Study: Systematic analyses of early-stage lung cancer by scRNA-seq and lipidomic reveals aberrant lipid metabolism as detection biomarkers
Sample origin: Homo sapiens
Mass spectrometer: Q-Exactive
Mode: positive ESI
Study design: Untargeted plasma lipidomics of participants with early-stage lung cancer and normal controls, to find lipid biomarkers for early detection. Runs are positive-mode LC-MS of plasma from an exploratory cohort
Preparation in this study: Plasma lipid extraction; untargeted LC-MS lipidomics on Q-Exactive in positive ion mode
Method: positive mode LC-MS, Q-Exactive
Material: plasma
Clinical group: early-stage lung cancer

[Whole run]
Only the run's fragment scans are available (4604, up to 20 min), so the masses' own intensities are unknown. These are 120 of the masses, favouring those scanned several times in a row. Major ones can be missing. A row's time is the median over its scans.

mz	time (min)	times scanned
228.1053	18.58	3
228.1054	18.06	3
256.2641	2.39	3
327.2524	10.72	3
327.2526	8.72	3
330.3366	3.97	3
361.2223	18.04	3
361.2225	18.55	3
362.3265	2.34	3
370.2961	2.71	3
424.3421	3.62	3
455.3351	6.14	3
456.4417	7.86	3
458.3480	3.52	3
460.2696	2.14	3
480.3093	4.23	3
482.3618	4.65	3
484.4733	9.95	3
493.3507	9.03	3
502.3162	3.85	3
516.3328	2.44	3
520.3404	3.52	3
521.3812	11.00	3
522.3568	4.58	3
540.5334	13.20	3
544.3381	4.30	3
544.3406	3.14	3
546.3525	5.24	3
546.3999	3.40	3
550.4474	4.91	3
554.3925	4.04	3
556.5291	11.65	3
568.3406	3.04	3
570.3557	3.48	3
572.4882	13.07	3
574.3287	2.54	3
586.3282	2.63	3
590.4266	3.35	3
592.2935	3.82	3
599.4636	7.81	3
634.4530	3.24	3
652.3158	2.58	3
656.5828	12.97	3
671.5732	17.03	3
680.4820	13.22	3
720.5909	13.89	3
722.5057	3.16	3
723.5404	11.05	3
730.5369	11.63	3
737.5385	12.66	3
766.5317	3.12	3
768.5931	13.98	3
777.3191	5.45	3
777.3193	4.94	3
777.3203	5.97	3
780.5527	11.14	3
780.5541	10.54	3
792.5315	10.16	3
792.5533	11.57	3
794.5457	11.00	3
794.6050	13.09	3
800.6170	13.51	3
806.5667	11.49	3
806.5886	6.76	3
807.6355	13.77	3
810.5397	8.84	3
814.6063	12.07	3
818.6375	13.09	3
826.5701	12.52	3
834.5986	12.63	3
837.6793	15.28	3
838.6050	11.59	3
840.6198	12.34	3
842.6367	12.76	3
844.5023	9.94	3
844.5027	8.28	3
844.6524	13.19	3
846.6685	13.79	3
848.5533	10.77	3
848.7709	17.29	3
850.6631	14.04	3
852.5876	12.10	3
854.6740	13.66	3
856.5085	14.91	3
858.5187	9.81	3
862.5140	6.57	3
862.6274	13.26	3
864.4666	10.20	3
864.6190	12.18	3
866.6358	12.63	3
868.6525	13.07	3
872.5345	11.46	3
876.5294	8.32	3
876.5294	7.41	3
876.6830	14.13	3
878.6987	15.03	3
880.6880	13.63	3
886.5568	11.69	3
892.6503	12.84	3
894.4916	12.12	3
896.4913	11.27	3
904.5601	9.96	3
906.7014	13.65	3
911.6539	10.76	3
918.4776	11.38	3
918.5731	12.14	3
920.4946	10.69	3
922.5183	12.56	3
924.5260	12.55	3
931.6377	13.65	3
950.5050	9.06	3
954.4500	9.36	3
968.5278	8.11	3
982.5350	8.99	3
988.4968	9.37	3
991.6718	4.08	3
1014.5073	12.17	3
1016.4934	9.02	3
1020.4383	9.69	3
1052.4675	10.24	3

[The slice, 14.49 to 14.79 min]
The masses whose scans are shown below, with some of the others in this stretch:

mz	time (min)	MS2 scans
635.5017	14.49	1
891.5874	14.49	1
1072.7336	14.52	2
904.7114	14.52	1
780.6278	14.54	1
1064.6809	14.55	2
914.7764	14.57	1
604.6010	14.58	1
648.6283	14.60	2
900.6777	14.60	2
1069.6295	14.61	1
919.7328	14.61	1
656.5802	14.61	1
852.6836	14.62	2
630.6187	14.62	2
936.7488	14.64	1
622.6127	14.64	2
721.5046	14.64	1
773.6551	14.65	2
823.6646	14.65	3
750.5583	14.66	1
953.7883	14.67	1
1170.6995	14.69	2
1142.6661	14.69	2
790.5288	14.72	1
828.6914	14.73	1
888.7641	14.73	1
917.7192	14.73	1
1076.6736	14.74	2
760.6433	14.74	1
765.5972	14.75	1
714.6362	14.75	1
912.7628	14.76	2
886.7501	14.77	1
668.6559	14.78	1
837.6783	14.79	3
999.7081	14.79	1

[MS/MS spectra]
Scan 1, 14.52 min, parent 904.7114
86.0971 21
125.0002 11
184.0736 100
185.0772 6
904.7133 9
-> Ion C54H99NO7P+, likely [M+H]+ of C54H98NO7P; structure open. Estimated probability 0.88.
Peak formulas, by exact mass:
86.0971: C5H12N+
125.0002: C2H6O4P+
184.0736: C5H15NO4P+
904.7133: precursor

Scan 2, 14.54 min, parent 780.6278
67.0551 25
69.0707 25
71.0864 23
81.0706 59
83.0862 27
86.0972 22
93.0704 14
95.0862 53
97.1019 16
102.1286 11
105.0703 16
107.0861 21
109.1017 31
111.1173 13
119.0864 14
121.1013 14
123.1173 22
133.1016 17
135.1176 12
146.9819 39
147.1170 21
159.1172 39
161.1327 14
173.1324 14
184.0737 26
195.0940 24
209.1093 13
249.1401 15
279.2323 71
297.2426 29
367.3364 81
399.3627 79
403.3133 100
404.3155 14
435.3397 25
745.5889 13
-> Fragments with one fitting formula: 159.1172 C12H15+, 135.1176 C10H15+, 133.1016 C10H13+, 123.1173 C9H15+, 121.1013 C9H13+, 119.0864 C9H11+, 111.1173 C8H15+, 109.1017 C8H13+, 107.0861 C8H11+, 105.0703 C8H9+, 102.1286 C6H16N+, 97.1019 C7H13+, 95.0862 C7H11+, 93.0704 C7H9+, 86.0972 C5H12N+, 83.0862 C6H11+, 81.0706 C6H9+, 71.0864 C5H11+, 69.0707 C5H9+, 67.0551 C5H7+.

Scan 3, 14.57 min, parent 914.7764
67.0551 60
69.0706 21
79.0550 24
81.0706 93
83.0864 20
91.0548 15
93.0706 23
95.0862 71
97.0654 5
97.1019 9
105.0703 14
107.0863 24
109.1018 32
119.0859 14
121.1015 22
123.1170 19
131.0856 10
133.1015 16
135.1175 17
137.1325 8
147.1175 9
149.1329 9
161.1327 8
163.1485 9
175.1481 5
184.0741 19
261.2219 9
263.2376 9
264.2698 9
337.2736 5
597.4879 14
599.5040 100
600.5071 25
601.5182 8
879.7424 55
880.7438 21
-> Tentative composition C57H104NO7+. Estimated probability 0.88.
Peak formulas, by exact mass:
67.0551: C5H7+
69.0706: C5H9+
79.0550: C6H7+
81.0706: C6H9+
83.0864: C6H11+
91.0548: C7H7+
93.0706: C7H9+
95.0862: C7H11+
97.0654: C6H9O+
97.1019: C7H13+
105.0703: C8H9+
107.0863: C8H11+
109.1018: C8H13+
119.0859: C9H11+
121.1015: C9H13+
123.1170: C9H15+
131.0856: C10H11+
133.1015: C10H13+
135.1175: C10H15+
137.1325: C10H17+
147.1175: C11H15+
149.1329: C11H17+
161.1327: C12H17+
163.1485: C12H19+
175.1481: C13H19+
261.2219: C18H29O+
263.2376: C18H31O+
264.2698: C18H34N+
337.2736: C21H37O3+
597.4879: C39H65O4+
599.5040: C39H67O4+
601.5182: C39H69O4+
879.7424: C57H99O6+ loss of H2O + NH3

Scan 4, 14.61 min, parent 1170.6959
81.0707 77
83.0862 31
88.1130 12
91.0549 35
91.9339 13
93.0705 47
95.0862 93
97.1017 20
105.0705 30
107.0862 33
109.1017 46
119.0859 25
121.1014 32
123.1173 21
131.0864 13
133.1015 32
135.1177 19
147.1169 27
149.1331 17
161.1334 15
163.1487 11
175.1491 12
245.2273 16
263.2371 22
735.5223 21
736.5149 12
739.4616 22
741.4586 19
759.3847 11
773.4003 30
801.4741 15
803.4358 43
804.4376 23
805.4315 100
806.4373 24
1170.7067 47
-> Fragments with one fitting formula: 163.1487 C12H19+, 161.1334 C12H17+, 149.1331 C11H17+, 135.1177 C10H15+, 133.1015 C10H13+, 131.0864 C10H11+, 123.1173 C9H15+, 121.1014 C9H13+, 119.0859 C9H11+, 109.1017 C8H13+, 107.0862 C8H11+, 105.0705 C8H9+, 97.1017 C7H13+, 95.0862 C7H11+, 93.0705 C7H9+, 91.0549 C7H7+, 88.1130 C5H14N+, 83.0862 C6H11+, 81.0707 C6H9+. Often a marker: 91.0549 (benzyl or tropylium); isomers are possible.

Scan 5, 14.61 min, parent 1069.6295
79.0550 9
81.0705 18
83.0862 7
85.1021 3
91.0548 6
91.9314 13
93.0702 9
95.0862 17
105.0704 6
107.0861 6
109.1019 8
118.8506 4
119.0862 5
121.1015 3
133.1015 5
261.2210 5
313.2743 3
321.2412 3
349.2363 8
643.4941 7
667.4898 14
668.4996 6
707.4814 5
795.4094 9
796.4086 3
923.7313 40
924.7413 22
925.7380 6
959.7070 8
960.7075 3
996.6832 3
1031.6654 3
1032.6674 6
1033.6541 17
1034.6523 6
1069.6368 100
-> Mass differences fit HCl to 1033.6541. Fragments with one fitting formula: 133.1015 C10H13+, 121.1015 C9H13+, 119.0862 C9H11+, 109.1019 C8H13+, 107.0861 C8H11+, 105.0704 C8H9+, 95.0862 C7H11+, 93.0702 C7H9+, 91.0548 C7H7+, 85.1021 C6H13+, 83.0862 C6H11+, 81.0705 C6H9+, 79.0550 C6H7+.

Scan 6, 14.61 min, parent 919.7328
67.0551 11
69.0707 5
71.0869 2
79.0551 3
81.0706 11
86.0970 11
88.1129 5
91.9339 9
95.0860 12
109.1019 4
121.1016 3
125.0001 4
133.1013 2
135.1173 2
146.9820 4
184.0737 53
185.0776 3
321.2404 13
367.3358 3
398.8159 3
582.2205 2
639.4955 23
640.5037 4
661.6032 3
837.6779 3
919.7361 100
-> Fragments with one fitting formula: 121.1016 C9H13+, 109.1019 C8H13+, 95.0860 C7H11+, 88.1129 C5H14N+, 86.0970 C5H12N+, 81.0706 C6H9+, 79.0551 C6H7+, 69.0707 C5H9+, 67.0551 C5H7+.

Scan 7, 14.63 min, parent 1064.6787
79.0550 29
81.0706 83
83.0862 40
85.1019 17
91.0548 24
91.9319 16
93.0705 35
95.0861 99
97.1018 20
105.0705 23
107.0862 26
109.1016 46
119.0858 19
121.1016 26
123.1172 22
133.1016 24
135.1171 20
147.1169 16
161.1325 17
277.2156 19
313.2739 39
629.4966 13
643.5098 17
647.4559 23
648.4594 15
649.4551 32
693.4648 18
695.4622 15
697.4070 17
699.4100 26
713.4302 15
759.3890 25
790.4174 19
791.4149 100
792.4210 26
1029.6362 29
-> Fragments with one fitting formula: 135.1171 C10H15+, 133.1016 C10H13+, 123.1172 C9H15+, 121.1016 C9H13+, 119.0858 C9H11+, 109.1016 C8H13+, 107.0862 C8H11+, 105.0705 C8H9+, 97.1018 C7H13+, 95.0861 C7H11+, 93.0705 C7H9+, 91.0548 C7H7+, 85.1019 C6H13+, 83.0862 C6H11+, 81.0706 C6H9+, 79.0550 C6H7+. Often a marker: 91.0548 (benzyl or tropylium); isomers are possible.

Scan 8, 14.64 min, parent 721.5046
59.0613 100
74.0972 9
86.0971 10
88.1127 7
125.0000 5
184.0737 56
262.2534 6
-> Fragments with one fitting formula: 88.1127 C5H14N+, 86.0971 C5H12N+, 74.0972 C4H12N+, 59.0613 C2H7N2+.

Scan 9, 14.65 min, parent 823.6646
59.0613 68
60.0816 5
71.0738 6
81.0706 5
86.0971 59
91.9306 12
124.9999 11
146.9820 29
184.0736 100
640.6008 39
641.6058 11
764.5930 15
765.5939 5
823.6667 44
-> Tentative composition C46H93N2NaO6P+. Estimated probability 0.66.
Peak formulas, by exact mass:
59.0613: C2H7N2+
60.0816: C3H10N+
81.0706: C6H9+
86.0971: C5H12N+
764.5930: C43H84NNaO6P+ loss of C3H9N
823.6667: precursor

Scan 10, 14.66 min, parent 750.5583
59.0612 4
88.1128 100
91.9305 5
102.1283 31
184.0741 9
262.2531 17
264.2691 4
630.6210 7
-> Fragments with one fitting formula: 102.1283 C6H16N+, 88.1128 C5H14N+.

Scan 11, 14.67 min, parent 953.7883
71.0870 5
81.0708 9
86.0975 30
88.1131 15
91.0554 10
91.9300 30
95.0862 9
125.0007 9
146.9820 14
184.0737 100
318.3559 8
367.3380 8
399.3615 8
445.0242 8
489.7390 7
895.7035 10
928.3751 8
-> Fragments with one fitting formula: 95.0862 C7H11+, 91.0554 C7H7+, 88.1131 C5H14N+, 86.0975 C5H12N+, 81.0708 C6H9+, 71.0870 C5H11+.

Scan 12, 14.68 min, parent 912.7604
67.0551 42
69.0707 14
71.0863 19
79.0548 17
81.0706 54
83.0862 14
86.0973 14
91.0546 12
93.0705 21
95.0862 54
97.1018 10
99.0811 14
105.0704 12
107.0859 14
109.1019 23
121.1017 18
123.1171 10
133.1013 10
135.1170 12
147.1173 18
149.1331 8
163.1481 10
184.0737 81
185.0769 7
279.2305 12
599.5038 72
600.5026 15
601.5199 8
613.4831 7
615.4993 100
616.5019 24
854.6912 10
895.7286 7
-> Fragments with one fitting formula: 149.1331 C11H17+, 147.1173 C11H15+, 123.1171 C9H15+, 121.1017 C9H13+, 109.1019 C8H13+, 107.0859 C8H11+, 105.0704 C8H9+, 97.1018 C7H13+, 95.0862 C7H11+, 93.0705 C7H9+, 91.0546 C7H7+, 86.0973 C5H12N+, 83.0862 C6H11+, 81.0706 C6H9+, 79.0548 C6H7+, 71.0863 C5H11+, 69.0707 C5H9+, 67.0551 C5H7+.

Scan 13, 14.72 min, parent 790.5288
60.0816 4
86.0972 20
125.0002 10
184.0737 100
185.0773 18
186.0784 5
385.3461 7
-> Tentative composition C41H77NO11P+. Estimated probability 0.76.
Candidates for C41H77NO11P [M+H]+, with the chance of each:
CCCCCCCCCCCCCCC(=O)OCC(COP(=O)(O)OCC[N+](C)(C)C)OC(=O)CC=CCC1C(O)CC(O)C1C=CC(O)CCCCC 0.10
CCCCCCCCCCCCCCC(=O)OC(COC(=O)CC=CCC1C(O)CC(O)C1C=CC(O)CCCCC)COP(=O)(O)OCC[N+](C)(C)C 0.08
CCCCCCCCCCCCCCCC(=O)OCC(COP(=O)(O)OCC[N+](C)(C)C)OC(=O)CCCCCCCC(C=CC=O)OC1CCCCO1 0.05
other 0.77
Peak formulas, by exact mass:
60.0816: C3H10N+
86.0972: C5H12N+
125.0002: C2H6O4P+
184.0737: C5H15NO4P+
385.3461: C27H45O+

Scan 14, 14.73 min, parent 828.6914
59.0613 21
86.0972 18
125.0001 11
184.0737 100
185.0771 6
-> Fragments with one fitting formula: 86.0972 C5H12N+, 59.0613 C2H7N2+.

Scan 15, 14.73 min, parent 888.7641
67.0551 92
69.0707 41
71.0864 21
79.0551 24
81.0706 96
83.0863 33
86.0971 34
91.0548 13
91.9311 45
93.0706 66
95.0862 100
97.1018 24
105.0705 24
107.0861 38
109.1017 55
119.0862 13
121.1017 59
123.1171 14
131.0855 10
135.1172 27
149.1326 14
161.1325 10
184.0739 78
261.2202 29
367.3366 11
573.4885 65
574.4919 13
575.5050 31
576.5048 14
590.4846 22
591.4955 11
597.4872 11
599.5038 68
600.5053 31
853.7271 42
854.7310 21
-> Mass differences fit H2O + NH3 to 853.7271. Fragments with one fitting formula: 135.1172 C10H15+, 123.1171 C9H15+, 121.1017 C9H13+, 119.0862 C9H11+, 109.1017 C8H13+, 107.0861 C8H11+, 105.0705 C8H9+, 97.1018 C7H13+, 95.0862 C7H11+, 93.0706 C7H9+, 91.0548 C7H7+, 86.0971 C5H12N+, 83.0863 C6H11+, 81.0706 C6H9+, 79.0551 C6H7+, 71.0864 C5H11+, 69.0707 C5H9+, 67.0551 C5H7+.

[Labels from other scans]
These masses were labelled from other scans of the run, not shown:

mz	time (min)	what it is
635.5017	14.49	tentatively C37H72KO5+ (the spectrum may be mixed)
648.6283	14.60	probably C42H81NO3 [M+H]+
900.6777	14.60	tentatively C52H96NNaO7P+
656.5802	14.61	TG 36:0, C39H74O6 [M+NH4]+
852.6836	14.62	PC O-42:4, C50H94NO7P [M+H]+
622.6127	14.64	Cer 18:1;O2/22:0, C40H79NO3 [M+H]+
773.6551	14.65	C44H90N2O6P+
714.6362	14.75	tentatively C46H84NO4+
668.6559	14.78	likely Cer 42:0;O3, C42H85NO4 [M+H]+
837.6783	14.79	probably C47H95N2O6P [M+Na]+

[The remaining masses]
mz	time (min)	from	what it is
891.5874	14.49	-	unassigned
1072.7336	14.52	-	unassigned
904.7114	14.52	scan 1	probably C54H98NO7P [M+H]+
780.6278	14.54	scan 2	unassigned
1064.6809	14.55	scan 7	unassigned
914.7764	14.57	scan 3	tentatively C57H104NO7+
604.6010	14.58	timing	probably [M+H-H2O]+ of the molecule that gives 622.6127 (Cer 18:1;O2/22:0)
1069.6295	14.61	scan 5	unassigned
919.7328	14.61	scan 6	unassigned
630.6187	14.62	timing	probably [M+H-H2O]+ of the molecule that gives 648.6283 (C42H81NO3)
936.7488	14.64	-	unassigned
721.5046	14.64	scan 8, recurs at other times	unassigned (perhaps background, or a peak's tail)
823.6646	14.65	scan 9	tentatively C46H93N2NaO6P+
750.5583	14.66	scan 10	unassigned
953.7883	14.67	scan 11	unassigned
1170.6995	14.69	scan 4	unassigned
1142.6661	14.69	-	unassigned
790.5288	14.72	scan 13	tentatively C41H77NO11P+
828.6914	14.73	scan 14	unassigned
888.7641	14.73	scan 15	unassigned
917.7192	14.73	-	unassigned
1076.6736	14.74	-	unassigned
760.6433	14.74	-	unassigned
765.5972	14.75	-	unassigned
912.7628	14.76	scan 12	unassigned
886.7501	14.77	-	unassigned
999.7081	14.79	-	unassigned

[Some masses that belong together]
- At 14.60 min, 2 masses probably come from one molecule, C42H81NO3: 648.6283 [M+H]+ and 630.6187 [M+H-H2O]+.
- At 14.64 min, 2 masses probably come from one molecule, Cer 18:1;O2/22:0 (C40H79NO3): 622.6127 [M+H]+ and 604.6010 [M+H-H2O]+.